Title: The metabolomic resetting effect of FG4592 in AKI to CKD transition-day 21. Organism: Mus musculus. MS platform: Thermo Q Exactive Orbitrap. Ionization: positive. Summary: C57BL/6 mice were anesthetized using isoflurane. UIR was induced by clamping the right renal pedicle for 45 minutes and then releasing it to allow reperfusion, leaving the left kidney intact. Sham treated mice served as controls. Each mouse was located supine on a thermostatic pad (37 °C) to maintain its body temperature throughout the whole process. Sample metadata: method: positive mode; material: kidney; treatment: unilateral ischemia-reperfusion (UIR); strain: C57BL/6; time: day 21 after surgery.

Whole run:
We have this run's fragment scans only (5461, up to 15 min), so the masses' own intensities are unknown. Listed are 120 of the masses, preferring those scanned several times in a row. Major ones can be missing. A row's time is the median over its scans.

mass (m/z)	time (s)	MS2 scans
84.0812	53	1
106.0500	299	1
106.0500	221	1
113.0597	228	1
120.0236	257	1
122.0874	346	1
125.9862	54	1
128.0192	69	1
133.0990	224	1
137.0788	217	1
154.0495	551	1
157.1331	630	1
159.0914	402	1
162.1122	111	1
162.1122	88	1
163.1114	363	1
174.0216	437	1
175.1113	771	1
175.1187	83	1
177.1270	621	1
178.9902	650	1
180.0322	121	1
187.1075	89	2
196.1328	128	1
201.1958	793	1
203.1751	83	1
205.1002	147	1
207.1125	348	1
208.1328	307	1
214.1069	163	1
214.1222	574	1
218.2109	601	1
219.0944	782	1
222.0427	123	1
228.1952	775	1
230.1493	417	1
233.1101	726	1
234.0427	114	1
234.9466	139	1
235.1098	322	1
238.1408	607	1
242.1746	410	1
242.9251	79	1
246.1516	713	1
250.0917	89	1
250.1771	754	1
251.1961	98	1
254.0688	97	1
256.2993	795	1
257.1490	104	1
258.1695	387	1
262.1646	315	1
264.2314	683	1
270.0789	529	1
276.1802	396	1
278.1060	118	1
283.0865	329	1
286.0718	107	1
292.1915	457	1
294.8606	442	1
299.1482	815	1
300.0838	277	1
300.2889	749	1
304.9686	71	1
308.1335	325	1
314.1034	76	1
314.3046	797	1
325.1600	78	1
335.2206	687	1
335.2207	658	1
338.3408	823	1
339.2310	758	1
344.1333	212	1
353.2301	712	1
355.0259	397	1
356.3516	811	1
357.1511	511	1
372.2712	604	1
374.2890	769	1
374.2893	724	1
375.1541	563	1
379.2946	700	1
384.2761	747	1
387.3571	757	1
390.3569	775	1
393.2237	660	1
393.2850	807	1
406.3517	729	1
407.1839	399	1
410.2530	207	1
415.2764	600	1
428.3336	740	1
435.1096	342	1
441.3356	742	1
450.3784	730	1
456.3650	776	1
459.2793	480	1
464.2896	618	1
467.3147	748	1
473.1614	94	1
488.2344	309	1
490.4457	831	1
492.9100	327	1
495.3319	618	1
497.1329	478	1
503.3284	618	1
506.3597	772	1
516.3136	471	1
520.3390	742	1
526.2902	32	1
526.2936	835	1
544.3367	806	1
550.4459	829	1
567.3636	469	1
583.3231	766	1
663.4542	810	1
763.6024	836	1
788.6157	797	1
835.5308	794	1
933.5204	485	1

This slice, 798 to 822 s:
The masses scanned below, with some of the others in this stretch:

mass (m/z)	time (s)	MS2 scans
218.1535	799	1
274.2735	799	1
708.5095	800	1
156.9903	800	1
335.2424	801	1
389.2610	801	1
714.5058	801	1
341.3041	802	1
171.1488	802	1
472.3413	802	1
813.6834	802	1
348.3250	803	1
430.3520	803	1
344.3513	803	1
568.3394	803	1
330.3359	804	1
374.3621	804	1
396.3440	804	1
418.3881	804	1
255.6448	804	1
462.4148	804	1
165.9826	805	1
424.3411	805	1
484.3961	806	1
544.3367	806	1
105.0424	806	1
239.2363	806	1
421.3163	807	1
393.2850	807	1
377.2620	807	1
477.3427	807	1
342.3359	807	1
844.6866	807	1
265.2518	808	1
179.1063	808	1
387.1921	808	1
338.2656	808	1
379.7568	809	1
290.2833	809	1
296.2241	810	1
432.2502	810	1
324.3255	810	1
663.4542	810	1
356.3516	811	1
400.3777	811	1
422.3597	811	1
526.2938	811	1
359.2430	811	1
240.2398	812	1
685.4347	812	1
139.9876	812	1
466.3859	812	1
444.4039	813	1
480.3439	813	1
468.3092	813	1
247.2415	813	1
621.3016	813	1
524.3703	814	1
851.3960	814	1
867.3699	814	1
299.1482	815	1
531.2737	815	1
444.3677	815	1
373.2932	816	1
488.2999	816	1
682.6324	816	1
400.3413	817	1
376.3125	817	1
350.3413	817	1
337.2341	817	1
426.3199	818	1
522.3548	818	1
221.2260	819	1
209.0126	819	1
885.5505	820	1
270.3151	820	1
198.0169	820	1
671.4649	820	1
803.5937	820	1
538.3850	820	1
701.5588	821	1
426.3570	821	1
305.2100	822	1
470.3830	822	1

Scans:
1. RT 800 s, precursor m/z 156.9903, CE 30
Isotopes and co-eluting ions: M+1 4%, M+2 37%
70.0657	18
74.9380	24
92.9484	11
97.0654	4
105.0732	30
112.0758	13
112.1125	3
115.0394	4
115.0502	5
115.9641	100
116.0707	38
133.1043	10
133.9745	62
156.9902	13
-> Likely inorganic or metal-containing ion. A better scan would help confirm this. Confidence 0.78.

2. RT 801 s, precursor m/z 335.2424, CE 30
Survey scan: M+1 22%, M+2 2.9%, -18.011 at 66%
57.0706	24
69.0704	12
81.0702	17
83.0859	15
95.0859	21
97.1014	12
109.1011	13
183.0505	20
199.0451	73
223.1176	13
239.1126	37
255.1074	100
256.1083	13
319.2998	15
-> Low-mass fragments fit 109.1011 C8H13+, 97.1014 C7H13+, 95.0859 C7H11+, 83.0859 C6H11+, 81.0702 C6H9+, 69.0704 C5H9+. No confident formula. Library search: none.

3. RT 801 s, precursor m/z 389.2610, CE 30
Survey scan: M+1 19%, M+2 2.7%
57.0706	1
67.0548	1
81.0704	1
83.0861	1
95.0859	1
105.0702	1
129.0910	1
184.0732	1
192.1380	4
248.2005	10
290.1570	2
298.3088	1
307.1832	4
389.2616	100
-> Low-mass fragments fit 129.0910 C7H13O2+, 105.0702 C8H9+, 95.0859 C7H11+, 83.0861 C6H11+, 81.0704 C6H9+, 67.0548 C5H7+. No confident formula. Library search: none.

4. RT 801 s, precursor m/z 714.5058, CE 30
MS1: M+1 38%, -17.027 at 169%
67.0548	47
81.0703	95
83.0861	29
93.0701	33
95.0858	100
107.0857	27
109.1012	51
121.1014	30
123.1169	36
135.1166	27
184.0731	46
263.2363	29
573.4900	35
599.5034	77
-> The ion is C39H73NO8P+. Confidence 0.97.
Annotated peaks:
m/z 573.4900 C37H65O4+
m/z 184.0731 C5H15NO4P+
m/z 135.1166 C10H15+
m/z 123.1169 C9H15+
m/z 121.1014 C9H13+
m/z 109.1012 C8H13+
m/z 107.0857 C8H11+
m/z 95.0858 C7H11+
m/z 93.0701 C7H9+
m/z 83.0861 C6H11+
m/z 81.0703 C6H9+
m/z 67.0548 C5H7+

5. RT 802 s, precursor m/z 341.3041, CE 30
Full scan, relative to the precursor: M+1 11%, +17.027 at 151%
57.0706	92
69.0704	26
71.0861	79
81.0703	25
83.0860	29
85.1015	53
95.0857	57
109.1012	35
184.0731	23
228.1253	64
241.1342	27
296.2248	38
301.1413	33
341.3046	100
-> Likely the lipid MG 18:0 (C21H42O4, [M+H-H2O]+). Confidence 0.76.
Annotated peaks:
m/z 341.3046 precursor
m/z 109.1012 C8H13+
m/z 95.0857 C7H11+
m/z 85.1015 C6H13+
m/z 83.0860 C6H11+
m/z 81.0703 C6H9+
m/z 71.0861 C5H11+
m/z 69.0704 C5H9+
m/z 57.0706 C4H9+

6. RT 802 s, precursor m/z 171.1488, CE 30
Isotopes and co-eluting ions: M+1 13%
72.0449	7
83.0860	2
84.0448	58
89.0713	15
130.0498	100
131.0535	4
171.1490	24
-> Tentative composition C9H19N2O+. Much of the strong signal is not assigned to this ion.

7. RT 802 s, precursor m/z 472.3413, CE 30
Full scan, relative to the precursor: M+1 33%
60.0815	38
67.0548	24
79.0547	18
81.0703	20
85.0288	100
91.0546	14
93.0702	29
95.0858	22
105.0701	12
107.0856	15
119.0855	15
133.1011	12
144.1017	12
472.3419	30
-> The ion is C29H46NO4+. Confidence 1.00.
Annotated peaks:
m/z 472.3419 precursor
m/z 144.1017 C7H14NO2+
m/z 133.1011 C10H13+
m/z 119.0855 C9H11+
m/z 107.0856 C8H11+
m/z 105.0701 C8H9+
m/z 95.0858 C7H11+
m/z 93.0702 C7H9+
m/z 91.0546 C7H7+
m/z 85.0288 C4H5O2+
m/z 81.0703 C6H9+
m/z 79.0547 C6H7+
m/z 67.0548 C5H7+
m/z 60.0815 C3H10N+

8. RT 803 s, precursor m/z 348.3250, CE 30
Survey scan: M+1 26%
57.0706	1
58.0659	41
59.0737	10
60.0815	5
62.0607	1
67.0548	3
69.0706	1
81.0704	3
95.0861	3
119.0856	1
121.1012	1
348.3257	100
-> The ion is C23H42NO+. Confidence 0.93.
Annotated peaks:
m/z 348.3257 precursor
m/z 95.0861 C7H11+
m/z 81.0704 C6H9+
m/z 67.0548 C5H7+
m/z 60.0815 C3H10N+
m/z 58.0659 C3H8N+

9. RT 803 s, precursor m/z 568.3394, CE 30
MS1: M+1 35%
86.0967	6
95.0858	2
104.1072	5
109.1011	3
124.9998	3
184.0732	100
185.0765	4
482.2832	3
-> lysophosphatidylcholine; LPC 22:6; C30H50NO7P; [M+H]+. The chain is known only by its carbons and double bonds.
Annotated peaks:
m/z 184.0732 C5H15NO4P+
m/z 104.1072 C5H14NO+
m/z 86.0967 C5H12N+

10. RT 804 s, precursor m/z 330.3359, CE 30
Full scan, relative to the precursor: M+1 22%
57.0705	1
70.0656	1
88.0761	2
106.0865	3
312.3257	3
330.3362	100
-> The ion is C20H44NO2+. Confidence 1.00.
Annotated peaks:
m/z 330.3362 precursor
m/z 312.3257 C20H42NO+ (loss of H2O)
m/z 57.0705 C4H9+

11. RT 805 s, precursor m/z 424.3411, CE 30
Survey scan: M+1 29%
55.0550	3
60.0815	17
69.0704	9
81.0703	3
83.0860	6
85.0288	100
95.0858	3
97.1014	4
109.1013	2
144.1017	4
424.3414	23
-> The ion is C25H46NO4+. Confidence 1.00.
Annotated peaks:
m/z 424.3414 precursor
m/z 97.1014 C7H13+
m/z 85.0288 C4H5O2+
m/z 83.0860 C6H11+
m/z 69.0704 C5H9+
m/z 60.0815 C3H10N+

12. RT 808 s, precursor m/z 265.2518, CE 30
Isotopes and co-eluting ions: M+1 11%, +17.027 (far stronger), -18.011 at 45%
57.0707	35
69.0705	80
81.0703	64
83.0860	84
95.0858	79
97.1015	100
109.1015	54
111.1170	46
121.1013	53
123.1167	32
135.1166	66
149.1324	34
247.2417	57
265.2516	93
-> C18H33O+; most likely C18H34O2 as [M+H-H2O]+. No structure assigned. Confidence 0.93.
Annotated peaks:
m/z 265.2516 precursor
m/z 247.2417 C18H31+ (loss of H2O)
m/z 149.1324 C11H17+
m/z 135.1166 C10H15+
m/z 123.1167 C9H15+
m/z 121.1013 C9H13+
m/z 111.1170 C8H15+
m/z 109.1015 C8H13+
m/z 97.1015 C7H13+
m/z 95.0858 C7H11+
m/z 83.0860 C6H11+
m/z 81.0703 C6H9+
m/z 69.0705 C5H9+
m/z 57.0707 C4H9+

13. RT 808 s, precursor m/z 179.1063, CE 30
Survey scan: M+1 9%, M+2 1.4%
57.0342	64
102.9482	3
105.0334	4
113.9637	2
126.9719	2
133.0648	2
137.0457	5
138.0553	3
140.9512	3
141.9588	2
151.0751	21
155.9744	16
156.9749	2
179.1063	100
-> Tentative composition C11H15O2+. This spectrum alone may not be enough to confirm it. Confidence 0.84.
Possible structures for C11H14O2 [M+H]+ (probability):
1-(4-ethoxyphenyl)propan-1-one, CCOc1ccc(C(=O)CC)cc1, p=14%
5-phenylvaleric acid, O=C(O)CCCCc1ccccc1, p=3%
not listed, p=83%
Annotated peaks:
m/z 179.1063 precursor
m/z 151.0751 C9H11O2+ (loss of C2H4)
m/z 105.0334 C7H5O+ (loss of C4H10O)
m/z 57.0342 C3H5O+

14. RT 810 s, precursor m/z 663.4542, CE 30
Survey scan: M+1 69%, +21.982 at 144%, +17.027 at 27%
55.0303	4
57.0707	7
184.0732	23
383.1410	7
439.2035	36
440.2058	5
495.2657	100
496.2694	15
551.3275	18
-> [M+H]+ of C42H63O4P, probably Tris(2,4-di-tert-butylphenyl)phosphate, CC(C)(C)c1ccc(OP(=O)(Oc2ccc(C(C)(C)C)cc2C(C)(C)C)Oc2ccc(C(C)(C)C)cc2C(C)(C)C)c(C(C)(C)C)c1. Confidence 0.81.
Possible structures for C42H63O4P [M+H]+ (probability):
Tris(2,4-di-tert-butylphenyl)phosphate, CC(C)(C)c1ccc(OP(=O)(Oc2ccc(C(C)(C)C)cc2C(C)(C)C)Oc2ccc(C(C)(C)C)cc2C(C)(C)C)c(C(C)(C)C)c1, p=81%
not listed, p=19%
Annotated peaks:
m/z 495.2657 C30H40O4P+
m/z 439.2035 C26H32O4P+
m/z 383.1410 C22H24O4P+
m/z 57.0707 C4H9+ (piece *C(C)(C)C)

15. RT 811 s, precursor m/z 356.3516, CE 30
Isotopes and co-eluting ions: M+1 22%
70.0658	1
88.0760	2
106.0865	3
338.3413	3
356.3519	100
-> The ion is C22H46NO2+. Confidence 1.00.
Possible structures (probability):
n-oleyldiethanolamine, CCCCCCCCC=CCCCCCCCCN(CCO)CCO as [M+H]+, p=41%
16-cyclohexylhexadecanoic acid, O=C(O)CCCCCCCCCCCCCCCC1CCCCC1 as [M+NH4]+, p=19%
not listed, p=40%
Annotated peaks:
m/z 356.3519 precursor
m/z 106.0865 C4H12NO2+
m/z 88.0760 C4H10NO+
m/z 70.0658 C4H8N+

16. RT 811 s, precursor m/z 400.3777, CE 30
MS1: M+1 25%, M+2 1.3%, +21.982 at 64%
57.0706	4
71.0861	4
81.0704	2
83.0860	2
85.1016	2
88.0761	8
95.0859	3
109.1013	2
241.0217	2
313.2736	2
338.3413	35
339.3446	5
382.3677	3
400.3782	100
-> C24H50NO3+; most likely C24H49NO3 as [M+H]+. No structure assigned.

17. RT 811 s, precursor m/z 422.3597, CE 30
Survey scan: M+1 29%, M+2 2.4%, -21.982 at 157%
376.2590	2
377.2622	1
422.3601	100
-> Elutes with scan 16, and together they fit one molecule, C24H49NO3, as [M+H]+ there and [M+Na]+ here. The ion is then C24H49NNaO3+.

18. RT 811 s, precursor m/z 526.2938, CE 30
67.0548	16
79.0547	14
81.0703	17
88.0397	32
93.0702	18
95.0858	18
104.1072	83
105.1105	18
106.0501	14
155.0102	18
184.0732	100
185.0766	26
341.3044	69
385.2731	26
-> Tentative composition C27H45NO7P+. A better scan would help confirm this. Confidence 0.72. The spectrum may be mixed.
Annotated peaks:
m/z 184.0732 C5H15NO4P+
m/z 155.0102 C3H8O5P+
m/z 106.0501 C3H8NO3+
m/z 104.1072 C5H14NO+
m/z 95.0858 C7H11+
m/z 93.0702 C7H9+
m/z 88.0397 C3H6NO2+
m/z 81.0703 C6H9+
m/z 79.0547 C6H7+
m/z 67.0548 C5H7+

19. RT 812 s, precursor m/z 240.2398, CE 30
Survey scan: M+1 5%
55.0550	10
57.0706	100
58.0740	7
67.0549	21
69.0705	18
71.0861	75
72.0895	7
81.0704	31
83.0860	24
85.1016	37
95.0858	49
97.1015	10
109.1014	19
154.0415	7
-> C16H31O+; most likely C16H32O2 as [M+H-H2O]+. No structure assigned. What was isolated is the M+1 isotope of that ion. Confidence 0.92.

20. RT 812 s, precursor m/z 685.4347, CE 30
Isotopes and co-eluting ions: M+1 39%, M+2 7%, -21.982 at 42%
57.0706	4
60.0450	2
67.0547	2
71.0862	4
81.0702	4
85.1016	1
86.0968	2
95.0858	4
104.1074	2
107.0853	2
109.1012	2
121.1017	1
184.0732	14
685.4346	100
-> Appears at about the same time as scan 14, and together they fit one molecule, C42H63O4P, as [M+H]+ there and [M+Na]+ here. From this scan alone: Low-mass fragments fit 121.1017 C9H13+, 109.1012 C8H13+, 107.0853 C8H11+, 104.1074 C5H14NO+, 95.0858 C7H11+, 86.0968 C5H12N+, 85.1016 C6H13+, 81.0702 C6H9+, 67.0547 C5H7+. No confident formula. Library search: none.

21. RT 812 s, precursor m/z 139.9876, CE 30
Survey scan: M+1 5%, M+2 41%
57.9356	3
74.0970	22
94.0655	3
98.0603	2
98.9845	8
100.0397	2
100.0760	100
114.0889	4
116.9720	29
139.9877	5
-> No confident formula. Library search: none.

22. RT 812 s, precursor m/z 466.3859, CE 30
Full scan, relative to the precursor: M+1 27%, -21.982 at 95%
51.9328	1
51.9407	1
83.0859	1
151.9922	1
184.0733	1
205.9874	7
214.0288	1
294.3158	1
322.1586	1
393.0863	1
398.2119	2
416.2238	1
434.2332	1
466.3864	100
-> The ion is C26H53NNaO4+. This ion alone may not settle the call.

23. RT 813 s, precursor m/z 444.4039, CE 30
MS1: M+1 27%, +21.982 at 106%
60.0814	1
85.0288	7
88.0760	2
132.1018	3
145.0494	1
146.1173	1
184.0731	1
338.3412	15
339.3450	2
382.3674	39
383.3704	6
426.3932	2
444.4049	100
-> The ion is C26H54NO4+.

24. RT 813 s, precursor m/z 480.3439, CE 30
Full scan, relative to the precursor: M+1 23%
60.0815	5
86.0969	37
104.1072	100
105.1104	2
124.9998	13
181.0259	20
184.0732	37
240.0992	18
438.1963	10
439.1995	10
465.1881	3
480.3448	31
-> C24H51NO6P+; most likely C24H50NO6P as [M+H]+. No structure assigned. Confidence 0.96. Class: Glycerophospholipids.
Annotated peaks:
m/z 480.3448 precursor
m/z 240.0992 C8H19NO5P+
m/z 184.0732 C5H15NO4P+
m/z 181.0259 C5H10O5P+
m/z 124.9998 C2H6O4P+
m/z 104.1072 C5H14NO+
m/z 86.0969 C5H12N+
m/z 60.0815 C3H10N+

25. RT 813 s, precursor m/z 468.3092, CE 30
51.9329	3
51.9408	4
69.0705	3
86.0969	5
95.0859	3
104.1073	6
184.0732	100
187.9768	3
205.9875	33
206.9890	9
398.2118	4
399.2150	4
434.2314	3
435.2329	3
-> Tentative composition C22H47NO7P+. Confidence 0.88. Class: Glycerophospholipids. A better scan would help confirm this. The spectrum may be mixed.
Annotated peaks:
m/z 184.0732 C5H15NO4P+
m/z 104.1073 C5H14NO+
m/z 86.0969 C5H12N+

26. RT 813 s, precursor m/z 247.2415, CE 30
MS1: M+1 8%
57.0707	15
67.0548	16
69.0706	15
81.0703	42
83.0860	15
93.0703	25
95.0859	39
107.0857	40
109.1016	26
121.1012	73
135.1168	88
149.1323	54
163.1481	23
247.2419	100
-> The ion is C18H31+. Confidence 1.00.
Annotated peaks:
m/z 247.2419 precursor
m/z 163.1481 C12H19+ (loss of C6H12)
m/z 149.1323 C11H17+ (loss of C7H14)
m/z 135.1168 C10H15+
m/z 121.1012 C9H13+
m/z 109.1016 C8H13+
m/z 107.0857 C8H11+
m/z 95.0859 C7H11+
m/z 93.0703 C7H9+
m/z 83.0860 C6H11+
m/z 81.0703 C6H9+
m/z 69.0706 C5H9+
m/z 67.0548 C5H7+
m/z 57.0707 C4H9+

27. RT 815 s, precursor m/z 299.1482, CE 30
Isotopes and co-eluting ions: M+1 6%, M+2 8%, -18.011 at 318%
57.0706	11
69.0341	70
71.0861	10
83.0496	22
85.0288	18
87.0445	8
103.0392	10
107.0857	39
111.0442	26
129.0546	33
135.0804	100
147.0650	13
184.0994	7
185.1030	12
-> C15H23O6+; most likely C15H22O6 as [M+H]+. No structure assigned. Confidence 0.97.
Possible structures for C15H22O6 [M+H]+ (probability):
Cc1ccc(C2OCC(O)C(C(O)C(O)CO)O2)cc1C, p=14%
Cc1ccc(C2OC(CO)C(O)C(C(O)CO)O2)cc1C, p=11%
Cc1ccc(C2OCC(O)C(C(O)C(O)CO)O2)c(C)c1, p=5%
not listed, p=70%
Annotated peaks:
m/z 147.0650 C6H11O4+
m/z 135.0804 C9H11O+
m/z 129.0546 C6H9O3+
m/z 111.0442 C6H7O2+
m/z 107.0857 C8H11+
m/z 103.0392 C4H7O3+
m/z 87.0445 C4H7O2+
m/z 85.0288 C4H5O2+
m/z 83.0496 C5H7O+
m/z 71.0861 C5H11+
m/z 69.0341 C4H5O+
m/z 57.0706 C4H9+

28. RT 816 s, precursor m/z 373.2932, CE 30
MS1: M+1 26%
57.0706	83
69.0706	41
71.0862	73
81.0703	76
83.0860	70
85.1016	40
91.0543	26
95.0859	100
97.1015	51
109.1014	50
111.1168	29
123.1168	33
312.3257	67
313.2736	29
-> C21H41O5+; most likely C21H40O5 as [M+H]+. No structure assigned. Confidence 0.94.
Annotated peaks:
m/z 313.2736 C19H37O3+ (loss of C2H4O2)
m/z 123.1168 C9H15+
m/z 111.1168 C8H15+
m/z 109.1014 C8H13+
m/z 97.1015 C7H13+
m/z 95.0859 C7H11+
m/z 91.0543 C7H7+
m/z 85.1016 C6H13+
m/z 83.0860 C6H11+
m/z 81.0703 C6H9+
m/z 71.0862 C5H11+
m/z 69.0706 C5H9+
m/z 57.0706 C4H9+

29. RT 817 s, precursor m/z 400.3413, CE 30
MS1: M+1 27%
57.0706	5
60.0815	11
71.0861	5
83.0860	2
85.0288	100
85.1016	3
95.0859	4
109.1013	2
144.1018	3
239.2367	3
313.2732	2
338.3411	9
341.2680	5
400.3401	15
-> The ion is C23H46NO4+. Confidence 1.00. Class: Fatty Acyls.
Annotated peaks:
m/z 400.3401 precursor
m/z 95.0859 C7H11+
m/z 85.0288 C4H5O2+
m/z 71.0861 C5H11+
m/z 60.0815 C3H10N+
m/z 57.0706 C4H9+

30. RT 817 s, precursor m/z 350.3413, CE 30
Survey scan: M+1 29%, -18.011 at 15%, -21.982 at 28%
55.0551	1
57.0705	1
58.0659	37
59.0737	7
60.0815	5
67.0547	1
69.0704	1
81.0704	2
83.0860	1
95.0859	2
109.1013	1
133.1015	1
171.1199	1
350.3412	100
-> The ion is C23H44NO+. Confidence 0.97.
Annotated peaks:
m/z 350.3412 precursor
m/z 95.0859 C7H11+
m/z 81.0704 C6H9+
m/z 60.0815 C3H10N+
m/z 58.0659 C3H8N+

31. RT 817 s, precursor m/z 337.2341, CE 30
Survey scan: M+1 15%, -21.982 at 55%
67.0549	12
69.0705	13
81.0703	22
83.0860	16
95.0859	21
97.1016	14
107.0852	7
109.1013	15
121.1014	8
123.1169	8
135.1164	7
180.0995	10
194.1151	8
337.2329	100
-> Low-mass fragments fit 123.1169 C9H15+, 121.1014 C9H13+, 109.1013 C8H13+, 107.0852 C8H11+, 97.1016 C7H13+, 95.0859 C7H11+, 83.0860 C6H11+, 81.0703 C6H9+. Formula candidates: C18H34NaO4+ 0.23. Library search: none.

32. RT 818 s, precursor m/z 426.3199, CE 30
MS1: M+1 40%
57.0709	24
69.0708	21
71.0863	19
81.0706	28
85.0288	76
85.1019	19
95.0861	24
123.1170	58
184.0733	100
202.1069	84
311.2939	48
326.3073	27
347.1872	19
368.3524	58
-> [M+H]+ of CAR 17:2;O, C24H43NO5 (rule-based lipid annotation).
Annotated peaks:
m/z 202.1069 C9H16NO4+
m/z 123.1170 C9H15+
m/z 95.0861 C7H11+
m/z 85.1019 C6H13+
m/z 85.0288 C4H5O2+
m/z 81.0706 C6H9+
m/z 71.0863 C5H11+
m/z 69.0708 C5H9+
m/z 57.0709 C4H9+

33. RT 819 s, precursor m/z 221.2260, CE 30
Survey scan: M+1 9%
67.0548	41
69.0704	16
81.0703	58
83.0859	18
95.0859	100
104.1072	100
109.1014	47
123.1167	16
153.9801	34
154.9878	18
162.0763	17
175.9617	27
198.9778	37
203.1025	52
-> The ion is C16H29+. Confidence 1.00.
Annotated peaks:
m/z 123.1167 C9H15+ (loss of C7H14)
m/z 109.1014 C8H13+
m/z 95.0859 C7H11+
m/z 83.0859 C6H11+
m/z 81.0703 C6H9+
m/z 69.0704 C5H9+
m/z 67.0548 C5H7+

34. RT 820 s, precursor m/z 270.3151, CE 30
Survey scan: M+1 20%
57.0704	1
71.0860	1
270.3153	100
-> The ion is C18H40N+. Confidence 1.00.
Annotated peaks:
m/z 270.3153 precursor
m/z 71.0860 C5H11+
m/z 57.0704 C4H9+

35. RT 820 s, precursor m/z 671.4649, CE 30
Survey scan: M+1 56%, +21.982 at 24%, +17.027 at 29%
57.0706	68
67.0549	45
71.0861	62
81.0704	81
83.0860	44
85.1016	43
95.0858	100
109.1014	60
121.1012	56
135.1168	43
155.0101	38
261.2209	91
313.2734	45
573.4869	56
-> C37H68O8P+; most likely C37H67O8P as [M+H]+. No structure assigned. Confidence 0.98. Class: Glycerophospholipids.
Annotated peaks:
m/z 313.2734 C19H37O3+
m/z 261.2209 C18H29O+
m/z 155.0101 C3H8O5P+
m/z 135.1168 C10H15+
m/z 121.1012 C9H13+
m/z 109.1014 C8H13+
m/z 95.0858 C7H11+
m/z 85.1016 C6H13+
m/z 83.0860 C6H11+
m/z 81.0704 C6H9+
m/z 71.0861 C5H11+
m/z 67.0549 C5H7+
m/z 57.0706 C4H9+

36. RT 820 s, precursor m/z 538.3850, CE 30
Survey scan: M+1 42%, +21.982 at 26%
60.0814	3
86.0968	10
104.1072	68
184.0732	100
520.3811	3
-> lysophosphatidylcholine; LPC 19:0; C27H56NO7P; [M+H]+.
Annotated peaks:
m/z 184.0732 C5H15NO4P+
m/z 104.1072 C5H14NO+
m/z 86.0968 C5H12N+

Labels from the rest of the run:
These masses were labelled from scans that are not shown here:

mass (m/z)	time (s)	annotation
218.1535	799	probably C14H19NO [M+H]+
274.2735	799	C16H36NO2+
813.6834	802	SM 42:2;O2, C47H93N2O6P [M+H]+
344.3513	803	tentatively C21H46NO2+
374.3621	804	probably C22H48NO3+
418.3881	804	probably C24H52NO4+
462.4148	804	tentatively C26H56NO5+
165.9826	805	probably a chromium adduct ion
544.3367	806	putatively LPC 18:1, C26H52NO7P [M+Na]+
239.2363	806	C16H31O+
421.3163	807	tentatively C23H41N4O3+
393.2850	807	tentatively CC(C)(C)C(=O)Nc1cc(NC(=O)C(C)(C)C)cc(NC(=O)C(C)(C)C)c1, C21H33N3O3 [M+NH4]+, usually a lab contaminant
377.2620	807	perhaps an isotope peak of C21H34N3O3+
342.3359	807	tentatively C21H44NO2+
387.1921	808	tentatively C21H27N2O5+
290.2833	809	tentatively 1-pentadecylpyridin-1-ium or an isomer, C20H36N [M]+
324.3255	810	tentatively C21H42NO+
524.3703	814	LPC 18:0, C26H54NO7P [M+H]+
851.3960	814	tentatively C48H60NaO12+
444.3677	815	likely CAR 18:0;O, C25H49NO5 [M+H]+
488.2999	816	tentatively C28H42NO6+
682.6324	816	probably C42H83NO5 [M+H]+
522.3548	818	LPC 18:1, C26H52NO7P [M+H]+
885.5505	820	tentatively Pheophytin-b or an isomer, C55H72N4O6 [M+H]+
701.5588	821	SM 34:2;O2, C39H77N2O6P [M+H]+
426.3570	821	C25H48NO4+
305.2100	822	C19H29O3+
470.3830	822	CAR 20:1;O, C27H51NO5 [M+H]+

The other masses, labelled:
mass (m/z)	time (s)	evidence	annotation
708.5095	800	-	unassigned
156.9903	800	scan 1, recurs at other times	probably an inorganic or metal-containing ion (perhaps background, or a peak's tail)
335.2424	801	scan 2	unassigned
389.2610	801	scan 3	unassigned
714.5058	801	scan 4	C39H73NO8P+
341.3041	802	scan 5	likely MG 18:0, C21H42O4 [M+H-H2O]+
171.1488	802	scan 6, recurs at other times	tentatively C9H19N2O+ (the spectrum may be mixed) (perhaps background, or a peak's tail)
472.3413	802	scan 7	C29H46NO4+
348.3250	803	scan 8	C23H42NO+
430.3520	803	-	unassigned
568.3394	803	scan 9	LPC 22:6, C30H50NO7P [M+H]+
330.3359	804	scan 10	C20H44NO2+
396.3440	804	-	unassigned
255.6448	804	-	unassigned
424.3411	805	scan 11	C25H46NO4+
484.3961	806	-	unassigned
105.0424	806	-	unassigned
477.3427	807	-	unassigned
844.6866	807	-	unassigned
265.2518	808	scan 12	probably C18H34O2 [M+H-H2O]+
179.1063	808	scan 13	tentatively C11H15O2+
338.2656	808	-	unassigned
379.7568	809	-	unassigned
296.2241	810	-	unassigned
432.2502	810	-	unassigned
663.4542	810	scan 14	likely Tris(2,4-di-tert-butylphenyl)phosphate, C42H63O4P [M+H]+, usually a lab contaminant
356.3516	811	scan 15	C22H46NO2+
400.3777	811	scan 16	probably C24H49NO3 [M+H]+
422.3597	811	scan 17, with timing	probably [M+Na]+ of the molecule that gives 400.3777 (C24H49NO3)
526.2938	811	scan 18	tentatively C27H45NO7P+ (the spectrum may be mixed)
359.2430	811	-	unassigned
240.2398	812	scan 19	perhaps an isotope peak of C16H31O+
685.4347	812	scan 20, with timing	probably [M+Na]+ of the molecule that gives 663.4542 (likely Tris(2,4-di-tert-butylphenyl)phosphate), usually a lab contaminant
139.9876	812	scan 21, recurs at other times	unassigned (perhaps background, or a peak's tail)
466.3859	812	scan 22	probably C26H53NNaO4+
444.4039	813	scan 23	probably C26H54NO4+
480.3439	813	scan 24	probably C24H50NO6P [M+H]+
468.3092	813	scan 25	tentatively C22H47NO7P+ (the spectrum may be mixed)
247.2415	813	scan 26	C18H31+
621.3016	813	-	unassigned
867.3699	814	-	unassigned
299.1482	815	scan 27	probably C15H22O6 [M+H]+
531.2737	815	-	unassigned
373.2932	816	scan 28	probably C21H40O5 [M+H]+
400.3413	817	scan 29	C23H46NO4+
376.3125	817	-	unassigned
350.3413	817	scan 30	C23H44NO+
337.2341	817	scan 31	unassigned
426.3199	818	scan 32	CAR 17:2;O, C24H43NO5 [M+H]+
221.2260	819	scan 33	C16H29+
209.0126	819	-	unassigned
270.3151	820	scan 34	C18H40N+
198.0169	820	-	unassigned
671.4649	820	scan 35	probably C37H67O8P [M+H]+
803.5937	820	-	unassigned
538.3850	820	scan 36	LPC 19:0, C27H56NO7P [M+H]+

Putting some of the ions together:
- At 810 s, 2 masses probably come from one molecule, likely Tris(2,4-di-tert-butylphenyl)phosphate (C42H63O4P), usually a lab contaminant: 663.4542 [M+H]+ and 685.4347 [M+Na]+.
- At 811 s, 2 masses probably come from one molecule, C24H49NO3: 400.3777 [M+H]+ and 422.3597 [M+Na]+.